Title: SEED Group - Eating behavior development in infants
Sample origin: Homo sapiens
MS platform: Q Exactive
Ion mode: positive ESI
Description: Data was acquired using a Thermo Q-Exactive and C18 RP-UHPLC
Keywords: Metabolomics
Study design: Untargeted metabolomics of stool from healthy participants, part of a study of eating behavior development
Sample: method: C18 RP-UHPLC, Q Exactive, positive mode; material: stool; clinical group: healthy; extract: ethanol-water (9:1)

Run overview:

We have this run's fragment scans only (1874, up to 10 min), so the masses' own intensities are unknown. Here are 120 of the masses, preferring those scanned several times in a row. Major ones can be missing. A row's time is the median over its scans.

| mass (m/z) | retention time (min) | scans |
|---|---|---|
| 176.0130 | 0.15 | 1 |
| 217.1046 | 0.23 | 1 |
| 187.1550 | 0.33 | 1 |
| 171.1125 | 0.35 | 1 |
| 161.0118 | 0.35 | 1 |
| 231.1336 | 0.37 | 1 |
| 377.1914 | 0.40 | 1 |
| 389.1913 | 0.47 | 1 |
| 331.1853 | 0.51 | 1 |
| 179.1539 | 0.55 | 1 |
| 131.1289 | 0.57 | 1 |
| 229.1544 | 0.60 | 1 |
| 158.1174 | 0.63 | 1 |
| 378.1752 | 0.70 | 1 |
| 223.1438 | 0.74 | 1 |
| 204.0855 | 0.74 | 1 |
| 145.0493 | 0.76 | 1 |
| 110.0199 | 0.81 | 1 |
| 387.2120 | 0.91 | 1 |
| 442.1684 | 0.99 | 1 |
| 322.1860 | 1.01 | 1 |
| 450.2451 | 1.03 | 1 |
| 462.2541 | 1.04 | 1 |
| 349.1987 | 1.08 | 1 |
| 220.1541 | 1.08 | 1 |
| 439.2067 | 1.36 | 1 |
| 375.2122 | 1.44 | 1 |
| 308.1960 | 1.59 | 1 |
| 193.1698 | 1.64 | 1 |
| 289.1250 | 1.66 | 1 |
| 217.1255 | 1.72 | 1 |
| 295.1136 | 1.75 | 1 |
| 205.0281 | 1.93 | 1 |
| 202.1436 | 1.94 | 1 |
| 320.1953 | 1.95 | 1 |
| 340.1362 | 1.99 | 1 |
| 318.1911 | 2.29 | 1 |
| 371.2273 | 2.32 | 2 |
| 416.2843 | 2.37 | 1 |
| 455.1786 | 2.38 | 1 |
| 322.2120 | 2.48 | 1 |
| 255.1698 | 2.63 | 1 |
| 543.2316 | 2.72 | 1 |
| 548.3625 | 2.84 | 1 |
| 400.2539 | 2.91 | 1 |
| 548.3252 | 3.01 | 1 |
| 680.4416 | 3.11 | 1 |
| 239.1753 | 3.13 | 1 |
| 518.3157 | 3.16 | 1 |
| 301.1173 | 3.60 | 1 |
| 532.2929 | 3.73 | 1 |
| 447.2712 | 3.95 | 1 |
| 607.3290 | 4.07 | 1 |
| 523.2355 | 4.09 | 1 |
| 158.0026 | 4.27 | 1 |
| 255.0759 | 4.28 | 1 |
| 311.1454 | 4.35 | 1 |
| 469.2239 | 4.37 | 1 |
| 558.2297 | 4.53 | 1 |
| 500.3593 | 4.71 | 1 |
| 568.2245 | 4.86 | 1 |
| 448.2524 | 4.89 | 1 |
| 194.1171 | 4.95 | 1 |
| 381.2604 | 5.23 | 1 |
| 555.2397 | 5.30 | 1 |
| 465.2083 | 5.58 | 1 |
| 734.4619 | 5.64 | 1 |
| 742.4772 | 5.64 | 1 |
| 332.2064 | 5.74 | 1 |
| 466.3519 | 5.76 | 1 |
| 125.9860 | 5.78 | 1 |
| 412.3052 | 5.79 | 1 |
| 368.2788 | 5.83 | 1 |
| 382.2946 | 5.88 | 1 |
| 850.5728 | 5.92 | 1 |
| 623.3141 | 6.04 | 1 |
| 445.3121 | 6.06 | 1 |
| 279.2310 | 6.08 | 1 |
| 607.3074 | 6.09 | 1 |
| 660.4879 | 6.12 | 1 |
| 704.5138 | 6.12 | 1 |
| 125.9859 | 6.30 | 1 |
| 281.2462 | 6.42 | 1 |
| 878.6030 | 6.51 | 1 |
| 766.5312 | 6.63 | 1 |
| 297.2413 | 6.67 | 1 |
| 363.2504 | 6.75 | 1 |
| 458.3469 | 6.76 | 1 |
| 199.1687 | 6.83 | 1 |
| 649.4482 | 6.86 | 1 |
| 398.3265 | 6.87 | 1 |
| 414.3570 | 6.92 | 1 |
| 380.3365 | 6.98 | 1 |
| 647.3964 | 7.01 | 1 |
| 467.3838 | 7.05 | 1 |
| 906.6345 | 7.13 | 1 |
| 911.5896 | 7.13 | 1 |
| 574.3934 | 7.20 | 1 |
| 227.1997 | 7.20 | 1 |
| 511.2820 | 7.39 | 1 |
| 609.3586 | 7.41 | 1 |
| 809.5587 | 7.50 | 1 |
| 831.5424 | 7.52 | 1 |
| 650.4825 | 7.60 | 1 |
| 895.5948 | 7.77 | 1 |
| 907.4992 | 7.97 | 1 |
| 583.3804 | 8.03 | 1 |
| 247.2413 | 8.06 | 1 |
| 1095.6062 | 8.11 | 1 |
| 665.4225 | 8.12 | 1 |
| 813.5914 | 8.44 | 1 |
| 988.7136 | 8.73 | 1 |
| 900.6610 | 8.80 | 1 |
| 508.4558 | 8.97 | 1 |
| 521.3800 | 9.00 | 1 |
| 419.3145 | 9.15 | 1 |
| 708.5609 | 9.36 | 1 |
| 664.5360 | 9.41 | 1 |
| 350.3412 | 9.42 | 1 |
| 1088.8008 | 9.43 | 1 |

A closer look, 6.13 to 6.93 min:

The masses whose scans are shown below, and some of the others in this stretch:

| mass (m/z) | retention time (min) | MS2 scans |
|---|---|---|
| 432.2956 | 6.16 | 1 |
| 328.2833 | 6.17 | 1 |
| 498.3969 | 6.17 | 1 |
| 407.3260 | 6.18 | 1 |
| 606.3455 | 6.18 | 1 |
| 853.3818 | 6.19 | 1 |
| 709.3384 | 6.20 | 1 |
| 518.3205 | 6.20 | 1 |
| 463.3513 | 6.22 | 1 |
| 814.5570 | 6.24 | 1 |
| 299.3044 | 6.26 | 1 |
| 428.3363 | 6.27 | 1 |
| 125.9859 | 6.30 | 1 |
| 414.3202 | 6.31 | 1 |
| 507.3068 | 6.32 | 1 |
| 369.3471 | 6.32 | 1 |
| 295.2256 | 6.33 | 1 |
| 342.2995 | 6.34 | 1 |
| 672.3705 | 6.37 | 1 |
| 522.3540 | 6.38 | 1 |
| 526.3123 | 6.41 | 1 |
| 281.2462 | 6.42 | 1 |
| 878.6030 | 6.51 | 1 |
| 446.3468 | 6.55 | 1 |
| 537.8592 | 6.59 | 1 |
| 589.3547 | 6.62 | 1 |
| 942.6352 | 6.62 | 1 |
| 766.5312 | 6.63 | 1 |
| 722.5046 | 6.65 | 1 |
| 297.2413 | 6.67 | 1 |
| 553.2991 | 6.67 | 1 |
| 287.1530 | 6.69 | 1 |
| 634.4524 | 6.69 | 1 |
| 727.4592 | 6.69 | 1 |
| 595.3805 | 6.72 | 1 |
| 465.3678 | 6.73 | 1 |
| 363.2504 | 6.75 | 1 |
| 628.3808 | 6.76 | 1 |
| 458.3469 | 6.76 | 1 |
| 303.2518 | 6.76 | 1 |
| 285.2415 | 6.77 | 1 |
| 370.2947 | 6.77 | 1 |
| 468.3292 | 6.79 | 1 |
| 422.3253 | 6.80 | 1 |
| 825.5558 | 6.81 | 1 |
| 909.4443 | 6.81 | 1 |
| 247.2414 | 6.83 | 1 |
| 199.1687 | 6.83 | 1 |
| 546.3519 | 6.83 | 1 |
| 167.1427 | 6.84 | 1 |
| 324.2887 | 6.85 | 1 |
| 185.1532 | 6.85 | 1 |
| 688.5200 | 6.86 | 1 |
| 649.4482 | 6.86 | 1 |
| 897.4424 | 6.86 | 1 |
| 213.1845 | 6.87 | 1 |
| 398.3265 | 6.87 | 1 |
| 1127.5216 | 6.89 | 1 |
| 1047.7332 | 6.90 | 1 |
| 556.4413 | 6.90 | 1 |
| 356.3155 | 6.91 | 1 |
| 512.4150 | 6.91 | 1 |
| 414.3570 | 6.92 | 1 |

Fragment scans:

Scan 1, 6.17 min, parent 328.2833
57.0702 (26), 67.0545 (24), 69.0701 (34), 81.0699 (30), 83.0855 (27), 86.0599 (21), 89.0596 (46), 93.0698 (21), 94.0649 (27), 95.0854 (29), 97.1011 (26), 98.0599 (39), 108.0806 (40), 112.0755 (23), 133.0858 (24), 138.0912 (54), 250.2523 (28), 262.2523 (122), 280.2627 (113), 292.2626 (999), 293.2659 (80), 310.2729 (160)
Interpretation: Likely formula C19H37NO3 ([M+H]+, ion C19H38NO3+). Estimated probability 0.71.
Fragment ions:
  138.0912 C8H12NO+
  262.2523 C18H32N+
  280.2627 C18H34NO+
  292.2626 C19H34NO+
  310.2729 C19H36NO2+

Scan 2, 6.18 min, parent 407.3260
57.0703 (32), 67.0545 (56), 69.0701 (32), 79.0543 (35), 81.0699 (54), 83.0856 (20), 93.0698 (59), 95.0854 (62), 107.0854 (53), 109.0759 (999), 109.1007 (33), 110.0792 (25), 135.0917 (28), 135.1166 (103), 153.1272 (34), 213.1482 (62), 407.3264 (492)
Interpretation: Ion formula probably C24H43N2O3+. Estimated probability 0.68.
Fragment ions:
  67.0545 C5H7+
  81.0699 C6H9+
  93.0698 C7H9+
  95.0854 C7H11+
  107.0854 C8H11+
  109.0759 C6H9N2+
  135.1166 C10H15+
  213.1482 C12H21O3+
  407.3264 C24H43N2O3+ (precursor)

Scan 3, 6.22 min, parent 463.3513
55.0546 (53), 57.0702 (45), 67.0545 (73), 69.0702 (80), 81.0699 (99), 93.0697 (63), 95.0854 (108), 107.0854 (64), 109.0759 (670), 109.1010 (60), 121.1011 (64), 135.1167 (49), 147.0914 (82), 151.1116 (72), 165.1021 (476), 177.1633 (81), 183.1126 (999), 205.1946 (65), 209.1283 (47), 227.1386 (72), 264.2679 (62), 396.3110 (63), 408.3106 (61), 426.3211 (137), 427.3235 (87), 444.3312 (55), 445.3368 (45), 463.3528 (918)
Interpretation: Ion formula probably C27H47N2O4+. Estimated probability 0.59.
Fragment ions:
  55.0546 C4H7+
  57.0702 C4H9+
  67.0545 C5H7+
  69.0702 C5H9+
  81.0699 C6H9+
  93.0697 C7H9+
  95.0854 C7H11+
  107.0854 C8H11+
  109.0759 C6H9N2+
  109.1010 C8H13+
  121.1011 C9H13+
  135.1167 C10H15+
  147.0914 C9H11N2+
  151.1116 C10H15O+
  165.1021 C9H13N2O+
  177.1633 C13H21+
  183.1126 C9H15N2O2+
  205.1946 C15H25+
  209.1283 C11H17N2O2+
  227.1386 C11H19N2O3+
  264.2679 C18H34N+
  396.3110 C23H42NO4+
  408.3106 C24H42NO4+
  426.3211 C27H42N2O2+•
  463.3528 C27H47N2O4+ (precursor)

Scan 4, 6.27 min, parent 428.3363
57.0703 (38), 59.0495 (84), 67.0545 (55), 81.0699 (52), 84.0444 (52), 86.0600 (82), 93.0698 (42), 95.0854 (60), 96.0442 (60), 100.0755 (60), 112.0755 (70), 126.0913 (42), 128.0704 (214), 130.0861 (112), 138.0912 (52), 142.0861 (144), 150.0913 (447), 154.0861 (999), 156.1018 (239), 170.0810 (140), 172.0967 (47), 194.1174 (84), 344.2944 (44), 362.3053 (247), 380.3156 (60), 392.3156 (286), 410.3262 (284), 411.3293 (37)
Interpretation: The ion is C24H46NO5+. Estimated probability 0.91.
Fragment ions:
  59.0495 C3H7O+
  67.0545 C5H7+
  81.0699 C6H9+
  84.0444 C4H6NO+
  86.0600 C4H8NO+
  93.0698 C7H9+
  95.0854 C7H11+
  96.0442 C5H6NO+
  100.0755 C5H10NO+
  112.0755 C6H10NO+
  126.0913 C7H12NO+
  128.0704 C6H10NO2+
  130.0861 C6H12NO2+
  138.0912 C8H12NO+
  142.0861 C7H12NO2+
  150.0913 C9H12NO+
  154.0861 C8H12NO2+
  156.1018 C8H14NO2+
  170.0810 C8H12NO3+
  172.0967 C8H14NO3+
  194.1174 C11H16NO2+
  344.2944 C23H38NO+
  362.3053 C23H40NO2+
  380.3156 C23H42NO3+
  392.3156 C24H42NO3+
  410.3262 C24H44NO4+

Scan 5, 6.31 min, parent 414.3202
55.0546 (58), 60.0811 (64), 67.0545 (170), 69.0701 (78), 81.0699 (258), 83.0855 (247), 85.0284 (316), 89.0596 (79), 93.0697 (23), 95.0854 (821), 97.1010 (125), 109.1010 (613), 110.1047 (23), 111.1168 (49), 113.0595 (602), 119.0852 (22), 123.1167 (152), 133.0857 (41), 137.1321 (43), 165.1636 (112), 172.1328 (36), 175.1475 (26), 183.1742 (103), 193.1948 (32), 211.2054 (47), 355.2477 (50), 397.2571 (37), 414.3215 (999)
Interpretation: The ion is C23H44NO5+. Estimated probability 1.00.
Fragment ions:
  55.0546 C4H7+
  60.0811 C3H10N+
  67.0545 C5H7+
  69.0701 C5H9+
  81.0699 C6H9+
  83.0855 C6H11+
  85.0284 C4H5O2+
  95.0854 C7H11+
  97.1010 C7H13+
  109.1010 C8H13+
  111.1168 C8H15+
  113.0595 C6H9O2+
  123.1167 C9H15+
  137.1321 C10H17+
  165.1636 C12H21+
  172.1328 C9H18NO2+
  183.1742 C12H23O+
  211.2054 C14H27O+
  355.2477 C20H35O5+
  414.3215 C23H44NO5+ (precursor)

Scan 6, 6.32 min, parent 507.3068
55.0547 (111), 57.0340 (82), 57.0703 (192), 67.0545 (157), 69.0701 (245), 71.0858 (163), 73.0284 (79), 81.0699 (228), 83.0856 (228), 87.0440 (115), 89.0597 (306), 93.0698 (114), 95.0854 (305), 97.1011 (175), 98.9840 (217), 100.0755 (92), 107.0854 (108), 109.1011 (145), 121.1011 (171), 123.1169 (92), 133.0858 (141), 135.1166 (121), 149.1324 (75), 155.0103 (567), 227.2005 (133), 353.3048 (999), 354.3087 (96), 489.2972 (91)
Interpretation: Ion formula probably C25H48O8P+. Another ion of the same compound would help confirm this. Estimated probability 0.64.
Fragment ions:
  55.0547 C4H7+
  57.0340 C3H5O+
  57.0703 C4H9+
  67.0545 C5H7+
  69.0701 C5H9+
  71.0858 C5H11+
  73.0284 C3H5O2+
  81.0699 C6H9+
  83.0856 C6H11+
  87.0440 C4H7O2+
  89.0597 C4H9O2+
  93.0698 C7H9+
  95.0854 C7H11+
  97.1011 C7H13+
  98.9840 H4O4P+
  107.0854 C8H11+
  109.1011 C8H13+
  121.1011 C9H13+
  123.1169 C9H15+
  135.1166 C10H15+
  149.1324 C11H17+
  155.0103 C3H8O5P+
  227.2005 C14H27O2+
  353.3048 C22H41O3+
  489.2972 C25H46O7P+

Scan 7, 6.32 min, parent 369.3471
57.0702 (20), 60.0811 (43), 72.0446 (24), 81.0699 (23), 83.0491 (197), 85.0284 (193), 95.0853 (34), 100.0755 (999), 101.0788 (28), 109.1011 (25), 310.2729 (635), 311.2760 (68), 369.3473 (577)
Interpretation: The ion is C22H45N2O2+. Estimated probability 0.93.
Fragment ions:
  60.0811 C3H10N+
  83.0491 C5H7O+
  85.0284 C4H5O2+
  100.0755 C5H10NO+
  310.2729 C19H36NO2+
  369.3473 C22H45N2O2+ (precursor)

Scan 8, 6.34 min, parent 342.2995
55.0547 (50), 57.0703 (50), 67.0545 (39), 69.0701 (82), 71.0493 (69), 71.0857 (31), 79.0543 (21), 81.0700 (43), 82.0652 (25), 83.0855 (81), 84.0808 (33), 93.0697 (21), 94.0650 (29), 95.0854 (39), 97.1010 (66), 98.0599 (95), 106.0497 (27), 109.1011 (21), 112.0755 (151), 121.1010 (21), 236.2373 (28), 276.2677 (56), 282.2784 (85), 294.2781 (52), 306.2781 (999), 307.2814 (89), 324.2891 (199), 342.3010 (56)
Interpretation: Likely formula C20H39NO3 ([M+H]+, ion C20H40NO3+). Estimated probability 0.89.
Fragment ions:
  55.0547 C4H7+
  57.0703 C4H9+
  69.0701 C5H9+
  71.0493 C4H7O+
  81.0700 C6H9+
  83.0855 C6H11+
  97.1010 C7H13+
  98.0599 C5H8NO+
  112.0755 C6H10NO+
  276.2677 C19H34N+
  282.2784 C18H36NO+
  294.2781 C19H36NO+
  306.2781 C20H36NO+
  324.2891 C20H38NO2+
  342.3010 C20H40NO3+ (precursor)

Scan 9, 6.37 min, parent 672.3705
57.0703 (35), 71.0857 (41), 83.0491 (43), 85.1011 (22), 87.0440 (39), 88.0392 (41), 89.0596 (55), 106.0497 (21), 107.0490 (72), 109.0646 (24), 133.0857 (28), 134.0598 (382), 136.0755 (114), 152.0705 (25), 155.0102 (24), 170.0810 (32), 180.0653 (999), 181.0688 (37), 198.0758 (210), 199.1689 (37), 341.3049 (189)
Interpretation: Tentative formulas, best first: C37H54NO10+, score 0.12. Small ions: 89.0596 C4H9O2+.

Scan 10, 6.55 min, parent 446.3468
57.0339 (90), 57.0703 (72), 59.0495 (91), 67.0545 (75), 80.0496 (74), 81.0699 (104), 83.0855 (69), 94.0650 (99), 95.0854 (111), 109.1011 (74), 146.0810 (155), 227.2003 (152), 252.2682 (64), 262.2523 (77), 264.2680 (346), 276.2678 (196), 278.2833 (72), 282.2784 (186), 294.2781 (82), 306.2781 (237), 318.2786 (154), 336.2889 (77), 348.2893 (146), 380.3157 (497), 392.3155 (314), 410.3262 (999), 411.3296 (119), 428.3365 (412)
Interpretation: Likely formula C24H47NO6 ([M+H]+, ion C24H48NO6+). Estimated probability 0.79.
Fragment ions:
  57.0339 C3H5O+
  57.0703 C4H9+
  59.0495 C3H7O+
  67.0545 C5H7+
  80.0496 C5H6N+
  81.0699 C6H9+
  83.0855 C6H11+
  94.0650 C6H8N+
  95.0854 C7H11+
  109.1011 C8H13+
  146.0810 C6H12NO3+
  227.2003 C14H27O2+
  252.2682 C17H34N+
  264.2680 C18H34N+
  278.2833 C19H36N+
  282.2784 C18H36NO+
  294.2781 C19H36NO+
  318.2786 C21H36NO+
  336.2889 C21H38NO2+
  348.2893 C22H38NO2+
  380.3157 C23H42NO3+
  392.3155 C24H42NO3+
  410.3262 C24H44NO4+
  428.3365 C24H46NO5+

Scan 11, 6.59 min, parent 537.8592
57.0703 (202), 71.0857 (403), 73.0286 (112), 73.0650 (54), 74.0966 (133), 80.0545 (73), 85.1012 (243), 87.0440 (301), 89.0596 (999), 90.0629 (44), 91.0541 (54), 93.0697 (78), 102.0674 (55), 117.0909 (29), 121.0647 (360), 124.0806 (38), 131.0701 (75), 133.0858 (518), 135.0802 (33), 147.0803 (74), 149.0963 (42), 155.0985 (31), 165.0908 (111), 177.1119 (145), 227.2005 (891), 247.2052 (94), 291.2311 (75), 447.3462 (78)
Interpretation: Small ions: 93.0697 C7H9+, 91.0541 C7H7+, 89.0596 C4H9O2+, 87.0440 C4H7O2+, 85.1012 C6H13+, 74.0966 C4H12N+, 73.0650 C4H9O+, 73.0286 C3H5O2+, 71.0857 C5H11+, 57.0703 C4H9+.

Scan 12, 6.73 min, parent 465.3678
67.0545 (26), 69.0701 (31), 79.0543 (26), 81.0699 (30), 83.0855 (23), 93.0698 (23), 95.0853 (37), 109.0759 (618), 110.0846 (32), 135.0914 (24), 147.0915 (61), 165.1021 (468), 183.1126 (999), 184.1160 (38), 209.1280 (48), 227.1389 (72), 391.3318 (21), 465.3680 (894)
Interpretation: Tentative formulas, best first: C27H49N2O4+, score 0.75. Top candidate: [M+H]+ of C27H48N2O4. Assuming C27H49N2O4+: assigned ions: 227.1389 C11H19N2O3+, 209.1280 C11H17N2O2+, 183.1126 C9H15N2O2+, 165.1021 C9H13N2O+, 147.0915 C9H11N2+, 109.0759 C6H9N2+.

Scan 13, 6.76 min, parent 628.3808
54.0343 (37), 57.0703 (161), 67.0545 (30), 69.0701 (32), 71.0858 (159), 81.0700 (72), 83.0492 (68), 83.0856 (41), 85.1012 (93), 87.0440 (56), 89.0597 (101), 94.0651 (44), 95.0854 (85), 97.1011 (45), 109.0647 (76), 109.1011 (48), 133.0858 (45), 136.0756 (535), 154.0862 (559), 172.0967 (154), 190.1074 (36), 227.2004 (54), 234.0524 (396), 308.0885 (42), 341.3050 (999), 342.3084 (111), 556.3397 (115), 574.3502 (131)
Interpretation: Tentative formulas, best first: C36H54NO8+, score 0.10. Losses from the precursor: 3 H2O to 574.3502. Small ions: 95.0854 C7H11+, 89.0597 C4H9O2+, 87.0440 C4H7O2+, 85.1012 C6H13+, 81.0700 C6H9+, 71.0858 C5H11+, 57.0703 C4H9+.

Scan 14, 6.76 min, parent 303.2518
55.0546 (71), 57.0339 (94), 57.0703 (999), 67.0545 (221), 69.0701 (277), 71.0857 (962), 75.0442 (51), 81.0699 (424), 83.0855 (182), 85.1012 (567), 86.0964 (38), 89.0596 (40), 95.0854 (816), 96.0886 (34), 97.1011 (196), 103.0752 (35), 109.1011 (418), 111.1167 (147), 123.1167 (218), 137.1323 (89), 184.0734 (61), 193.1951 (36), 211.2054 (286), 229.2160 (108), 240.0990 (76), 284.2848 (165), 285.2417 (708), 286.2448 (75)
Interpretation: [M+H]+ of MG 14:0, C17H34O4; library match, given at the level the spectrum supports. (monoacylglycerol).
Fragment ions:
  55.0546 C4H7+
  57.0339 C3H5O+
  57.0703 C4H9+
  67.0545 C5H7+
  69.0701 C5H9+
  71.0857 C5H11+
  75.0442 C3H7O2+
  81.0699 C6H9+
  83.0855 C6H11+
  85.1012 C6H13+
  95.0854 C7H11+
  97.1011 C7H13+
  103.0752 C5H11O2+
  109.1011 C8H13+
  111.1167 C8H15+
  123.1167 C9H15+
  137.1323 C10H17+
  193.1951 C14H25+
  211.2054 C14H27O+
  229.2160 C14H29O2+
  285.2417 C17H33O3+

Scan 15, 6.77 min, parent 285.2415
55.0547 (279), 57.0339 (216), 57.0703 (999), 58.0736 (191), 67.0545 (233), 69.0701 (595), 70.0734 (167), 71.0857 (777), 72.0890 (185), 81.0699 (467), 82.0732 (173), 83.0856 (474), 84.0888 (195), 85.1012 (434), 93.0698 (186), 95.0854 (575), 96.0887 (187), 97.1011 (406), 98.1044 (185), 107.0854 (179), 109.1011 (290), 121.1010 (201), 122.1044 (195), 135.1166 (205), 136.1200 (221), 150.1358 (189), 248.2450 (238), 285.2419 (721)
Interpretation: Comes out with scan 14, and together they fit one molecule, C17H34O4, as [M+H]+ there and [M+H-H2O]+ here. So this ion is probably C17H33O3+.
Fragment ions:
  55.0547 C4H7+
  57.0339 C3H5O+
  57.0703 C4H9+
  67.0545 C5H7+
  69.0701 C5H9+
  71.0857 C5H11+
  81.0699 C6H9+
  83.0856 C6H11+
  85.1012 C6H13+
  93.0698 C7H9+
  95.0854 C7H11+
  97.1011 C7H13+
  107.0854 C8H11+
  109.1011 C8H13+
  121.1010 C9H13+
  135.1166 C10H15+
  285.2419 C17H33O3+ (precursor)

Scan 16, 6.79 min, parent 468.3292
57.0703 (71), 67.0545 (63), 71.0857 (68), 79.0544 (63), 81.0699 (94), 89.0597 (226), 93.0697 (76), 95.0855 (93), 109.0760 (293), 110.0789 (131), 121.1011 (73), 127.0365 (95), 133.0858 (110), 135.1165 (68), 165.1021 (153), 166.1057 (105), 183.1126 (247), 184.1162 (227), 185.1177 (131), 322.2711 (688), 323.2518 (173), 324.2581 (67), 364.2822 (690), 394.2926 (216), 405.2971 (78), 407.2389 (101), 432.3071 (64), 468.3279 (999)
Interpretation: Ion formula probably C24H47NNaO6+. Another ion of the same compound would help confirm this. Estimated probability 0.84.
Fragment ions:
  57.0703 C4H9+
  67.0545 C5H7+
  71.0857 C5H11+
  79.0544 C6H7+
  81.0699 C6H9+
  93.0697 C7H9+
  95.0855 C7H11+
  121.1011 C9H13+
  127.0365 C4H8NaO3+
  135.1165 C10H15+
  185.1177 C10H17O3+
  322.2711 C18H37NNaO2+
  405.2971 C23H42NaO4+
  468.3279 C24H47NNaO6+ (precursor)

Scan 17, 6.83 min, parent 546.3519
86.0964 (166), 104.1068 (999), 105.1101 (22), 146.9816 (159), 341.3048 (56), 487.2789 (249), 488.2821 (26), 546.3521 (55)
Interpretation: The ion is C26H54NNaO7P+. Estimated probability 1.00. Likely class: Glycerophospholipids.
Fragment ions:
  86.0964 C5H12N+
  104.1068 C5H14NO+
  146.9816 C2H5NaO4P+
  341.3048 C21H41O3+
  487.2789 C23H45NaO7P+
  546.3521 C26H54NNaO7P+ (precursor)

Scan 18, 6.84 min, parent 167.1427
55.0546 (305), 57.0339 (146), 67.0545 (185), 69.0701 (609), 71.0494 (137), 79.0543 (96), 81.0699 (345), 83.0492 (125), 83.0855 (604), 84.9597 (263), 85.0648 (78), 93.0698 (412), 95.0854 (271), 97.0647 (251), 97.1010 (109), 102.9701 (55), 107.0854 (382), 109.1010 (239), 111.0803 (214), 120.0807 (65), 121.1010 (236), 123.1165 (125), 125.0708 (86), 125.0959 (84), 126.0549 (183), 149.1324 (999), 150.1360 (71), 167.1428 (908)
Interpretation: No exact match. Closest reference: 12-Hydroxy lauric acid, O=C(O)CCCCCCCCCCCO ([M+H-2H2O]+ 181.1587), shifted by -14.0157 (-CH2). 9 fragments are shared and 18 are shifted. That gives C11H19O+. Treat the relationship as a lead only.
Fragment ions:
  55.0546 C4H7+
  57.0339 C3H5O+
  67.0545 C5H7+
  69.0701 C5H9+
  71.0494 C4H7O+
  79.0543 C6H7+
  81.0699 C6H9+
  83.0492 C5H7O+
  83.0855 C6H11+
  85.0648 C5H9O+
  93.0698 C7H9+
  95.0854 C7H11+
  97.0647 C6H9O+
  97.1010 C7H13+
  107.0854 C8H11+
  109.1010 C8H13+
  111.0803 C7H11O+
  121.1010 C9H13+
  123.1165 C9H15+
  125.0959 C8H13O+
  149.1324 C11H17+
  167.1428 C11H19O+ (precursor)

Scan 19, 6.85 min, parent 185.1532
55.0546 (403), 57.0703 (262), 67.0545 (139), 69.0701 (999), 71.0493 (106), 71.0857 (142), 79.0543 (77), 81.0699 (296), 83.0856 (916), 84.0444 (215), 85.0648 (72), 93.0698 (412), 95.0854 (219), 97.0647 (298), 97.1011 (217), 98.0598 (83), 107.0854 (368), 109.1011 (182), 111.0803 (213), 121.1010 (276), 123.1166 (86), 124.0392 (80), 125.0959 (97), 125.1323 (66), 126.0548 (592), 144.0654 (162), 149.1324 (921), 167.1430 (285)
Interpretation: Likely delta-Undecalactone, CCCCCCC1CCCC(=O)O1 or a close isomer (C11H20O2, [M+H]+). Estimated probability 0.79.
Fragment ions:
  55.0546 C4H7+
  57.0703 C4H9+
  67.0545 C5H7+
  69.0701 C5H9+
  71.0493 C4H7O+
  71.0857 C5H11+
  79.0543 C6H7+
  81.0699 C6H9+
  83.0856 C6H11+
  85.0648 C5H9O+
  93.0698 C7H9+
  95.0854 C7H11+
  97.0647 C6H9O+
  97.1011 C7H13+
  107.0854 C8H11+
  109.1011 C8H13+
  111.0803 C7H11O+
  121.1010 C9H13+
  123.1166 C9H15+
  125.0959 C8H13O+
  125.1323 C9H17+
  149.1324 C11H17+
  167.1430 C11H19O+
Structure candidates, most likely first:
  delta-Undecalactone, CCCCCCC1CCCC(=O)O1 as [M+H]+ (0.31)
  11-hydroxyundecanoic acid, O=C(O)CCCCCCCCCCO as [M+H-H2O]+ (0.06)
  CCCCCCC1(C)CCC(=O)O1 as [M+H]+ (0.04)
  something else (0.59)

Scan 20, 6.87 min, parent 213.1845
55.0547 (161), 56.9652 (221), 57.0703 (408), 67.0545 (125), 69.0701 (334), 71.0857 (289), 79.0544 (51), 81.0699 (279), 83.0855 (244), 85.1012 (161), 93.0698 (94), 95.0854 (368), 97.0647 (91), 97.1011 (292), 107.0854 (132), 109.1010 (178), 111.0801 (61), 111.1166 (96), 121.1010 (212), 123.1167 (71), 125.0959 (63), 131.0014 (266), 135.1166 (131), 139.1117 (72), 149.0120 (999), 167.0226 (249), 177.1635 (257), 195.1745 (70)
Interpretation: The ion is C13H25O2+. Estimated probability 0.92.
Fragment ions:
  55.0547 C4H7+
  57.0703 C4H9+
  67.0545 C5H7+
  69.0701 C5H9+
  71.0857 C5H11+
  79.0544 C6H7+
  81.0699 C6H9+
  83.0855 C6H11+
  85.1012 C6H13+
  93.0698 C7H9+
  95.0854 C7H11+
  97.0647 C6H9O+
  97.1011 C7H13+
  107.0854 C8H11+
  109.1010 C8H13+
  111.0801 C7H11O+
  111.1166 C8H15+
  123.1167 C9H15+
  125.0959 C8H13O+
  135.1166 C10H15+
  139.1117 C9H15O+
  177.1635 C13H21+
  195.1745 C13H23O+

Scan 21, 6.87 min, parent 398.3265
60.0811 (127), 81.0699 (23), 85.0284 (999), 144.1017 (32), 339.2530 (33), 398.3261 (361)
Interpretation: Ion formula probably C23H44NO4+. Estimated probability 0.80.
Fragment ions:
  60.0811 C3H10N+
  85.0284 C4H5O2+
  398.3261 C23H44NO4+ (precursor)

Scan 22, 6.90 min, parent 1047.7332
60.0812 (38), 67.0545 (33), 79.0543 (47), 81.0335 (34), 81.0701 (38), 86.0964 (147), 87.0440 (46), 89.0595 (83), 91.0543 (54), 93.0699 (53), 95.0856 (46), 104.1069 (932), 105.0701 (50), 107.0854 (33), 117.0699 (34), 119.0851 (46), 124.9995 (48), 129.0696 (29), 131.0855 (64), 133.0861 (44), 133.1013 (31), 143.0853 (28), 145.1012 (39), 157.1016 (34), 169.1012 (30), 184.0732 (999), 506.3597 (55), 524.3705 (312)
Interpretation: The ion is C52H109N2O14P2+. Estimated probability 0.99. Likely class: Glycerophospholipids.
Fragment ions:
  79.0543 C6H7+
  86.0964 C5H12N+
  87.0440 C4H7O2+
  91.0543 C7H7+
  93.0699 C7H9+
  95.0856 C7H11+
  104.1069 C5H14NO+
  105.0701 C8H9+
  119.0851 C9H11+
  124.9995 C2H6O4P+
  131.0855 C10H11+
  184.0732 C5H15NO4P+

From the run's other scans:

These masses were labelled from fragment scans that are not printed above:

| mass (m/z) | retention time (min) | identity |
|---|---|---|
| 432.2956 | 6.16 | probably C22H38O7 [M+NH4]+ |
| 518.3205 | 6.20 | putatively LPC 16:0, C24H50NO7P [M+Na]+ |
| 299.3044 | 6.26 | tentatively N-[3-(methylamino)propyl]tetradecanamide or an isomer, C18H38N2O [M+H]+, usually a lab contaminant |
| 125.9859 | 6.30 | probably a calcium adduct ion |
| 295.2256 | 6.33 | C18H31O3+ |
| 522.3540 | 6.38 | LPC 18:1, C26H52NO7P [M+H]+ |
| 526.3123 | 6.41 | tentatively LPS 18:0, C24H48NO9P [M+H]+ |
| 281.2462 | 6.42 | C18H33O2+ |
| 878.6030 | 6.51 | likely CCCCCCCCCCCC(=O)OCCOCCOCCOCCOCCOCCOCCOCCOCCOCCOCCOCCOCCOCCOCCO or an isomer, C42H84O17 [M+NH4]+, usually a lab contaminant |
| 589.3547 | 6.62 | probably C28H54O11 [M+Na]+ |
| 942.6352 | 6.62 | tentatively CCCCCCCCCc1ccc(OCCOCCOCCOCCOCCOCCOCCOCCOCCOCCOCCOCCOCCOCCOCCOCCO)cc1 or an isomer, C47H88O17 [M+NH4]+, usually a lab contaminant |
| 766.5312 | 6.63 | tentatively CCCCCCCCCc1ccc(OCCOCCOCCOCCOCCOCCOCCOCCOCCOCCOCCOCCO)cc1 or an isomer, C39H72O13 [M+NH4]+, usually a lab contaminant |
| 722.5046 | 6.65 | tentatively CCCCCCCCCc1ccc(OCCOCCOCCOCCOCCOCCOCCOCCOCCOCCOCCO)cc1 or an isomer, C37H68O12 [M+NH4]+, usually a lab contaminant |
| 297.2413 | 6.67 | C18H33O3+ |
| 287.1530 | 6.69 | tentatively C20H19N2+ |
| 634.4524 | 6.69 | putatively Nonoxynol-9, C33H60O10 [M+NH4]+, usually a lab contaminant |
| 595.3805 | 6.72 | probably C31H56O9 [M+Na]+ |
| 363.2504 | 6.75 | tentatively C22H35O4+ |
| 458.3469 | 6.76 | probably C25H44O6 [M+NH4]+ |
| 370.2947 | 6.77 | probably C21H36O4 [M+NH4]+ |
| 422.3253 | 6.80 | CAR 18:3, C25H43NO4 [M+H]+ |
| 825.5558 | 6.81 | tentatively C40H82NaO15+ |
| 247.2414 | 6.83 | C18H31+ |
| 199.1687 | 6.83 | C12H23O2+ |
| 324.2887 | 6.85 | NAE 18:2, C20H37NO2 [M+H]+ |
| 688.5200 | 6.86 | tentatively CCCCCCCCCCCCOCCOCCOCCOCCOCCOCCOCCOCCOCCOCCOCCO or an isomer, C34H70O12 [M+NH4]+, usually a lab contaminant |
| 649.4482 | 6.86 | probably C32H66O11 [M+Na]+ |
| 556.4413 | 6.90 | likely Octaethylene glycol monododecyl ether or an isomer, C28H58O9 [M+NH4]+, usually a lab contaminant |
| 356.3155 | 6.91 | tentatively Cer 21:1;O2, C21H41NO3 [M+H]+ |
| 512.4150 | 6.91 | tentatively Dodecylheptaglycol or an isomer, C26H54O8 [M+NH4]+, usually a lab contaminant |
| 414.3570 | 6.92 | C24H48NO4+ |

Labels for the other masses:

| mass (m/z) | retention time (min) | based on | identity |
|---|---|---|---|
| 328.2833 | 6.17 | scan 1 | probably C19H37NO3 [M+H]+ |
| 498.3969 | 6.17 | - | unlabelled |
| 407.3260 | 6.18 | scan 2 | tentatively C24H43N2O3+ |
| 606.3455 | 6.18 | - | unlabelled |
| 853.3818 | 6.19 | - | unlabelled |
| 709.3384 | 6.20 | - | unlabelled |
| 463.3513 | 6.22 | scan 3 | tentatively C27H47N2O4+ |
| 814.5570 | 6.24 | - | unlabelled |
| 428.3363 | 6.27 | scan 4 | C24H46NO5+ |
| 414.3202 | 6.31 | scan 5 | C23H44NO5+ |
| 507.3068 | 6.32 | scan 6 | tentatively C25H48O8P+ |
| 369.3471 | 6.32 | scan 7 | C22H45N2O2+ |
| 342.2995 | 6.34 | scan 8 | probably C20H39NO3 [M+H]+ |
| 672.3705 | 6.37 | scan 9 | unlabelled |
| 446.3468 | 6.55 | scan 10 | probably C24H47NO6 [M+H]+ |
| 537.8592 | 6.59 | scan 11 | unlabelled |
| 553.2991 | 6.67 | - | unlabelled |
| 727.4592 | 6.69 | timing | probably [M+Na]+ of the molecule that gives 722.5046 (C37H68O12), usually a lab contaminant |
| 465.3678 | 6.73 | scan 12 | unlabelled |
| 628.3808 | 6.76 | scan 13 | unlabelled |
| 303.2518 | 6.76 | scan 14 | putatively MG 14:0, C17H34O4 [M+H]+ |
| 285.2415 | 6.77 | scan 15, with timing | probably [M+H-H2O]+ of the molecule that gives 303.2518 (putatively MG 14:0) |
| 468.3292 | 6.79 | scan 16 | tentatively C24H47NNaO6+ |
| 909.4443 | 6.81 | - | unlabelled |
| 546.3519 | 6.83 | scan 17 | C26H54NNaO7P+ |
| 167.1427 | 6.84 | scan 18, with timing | probably [M+H-H2O]+ of the molecule that gives 185.1532 (likely delta-Undecalactone or an isomer) |
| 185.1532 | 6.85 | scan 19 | likely delta-Undecalactone or an isomer, C11H20O2 [M+H]+ |
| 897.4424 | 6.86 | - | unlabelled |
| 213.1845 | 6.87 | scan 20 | C13H25O2+ |
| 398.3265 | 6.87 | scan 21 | tentatively C23H44NO4+ |
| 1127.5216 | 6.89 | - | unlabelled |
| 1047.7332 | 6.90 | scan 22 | C52H109N2O14P2+ |

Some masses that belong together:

- At 6.65 min, 2 masses probably come from one molecule, tentatively CCCCCCCCCc1ccc(OCCOCCOCCOCCOCCOCCOCCOCCOCCOCCOCCO)cc1 or an isomer (C37H68O12), usually a lab contaminant: 722.5046 [M+NH4]+ and 727.4592 [M+Na]+.
- At 6.76 min, 2 masses probably come from one molecule, putatively MG 14:0 (C17H34O4): 303.2518 [M+H]+ and 285.2415 [M+H-H2O]+.
- At 6.85 min, 2 masses probably come from one molecule, likely delta-Undecalactone or an isomer (C11H20O2): 185.1532 [M+H]+ and 167.1427 [M+H-H2O]+.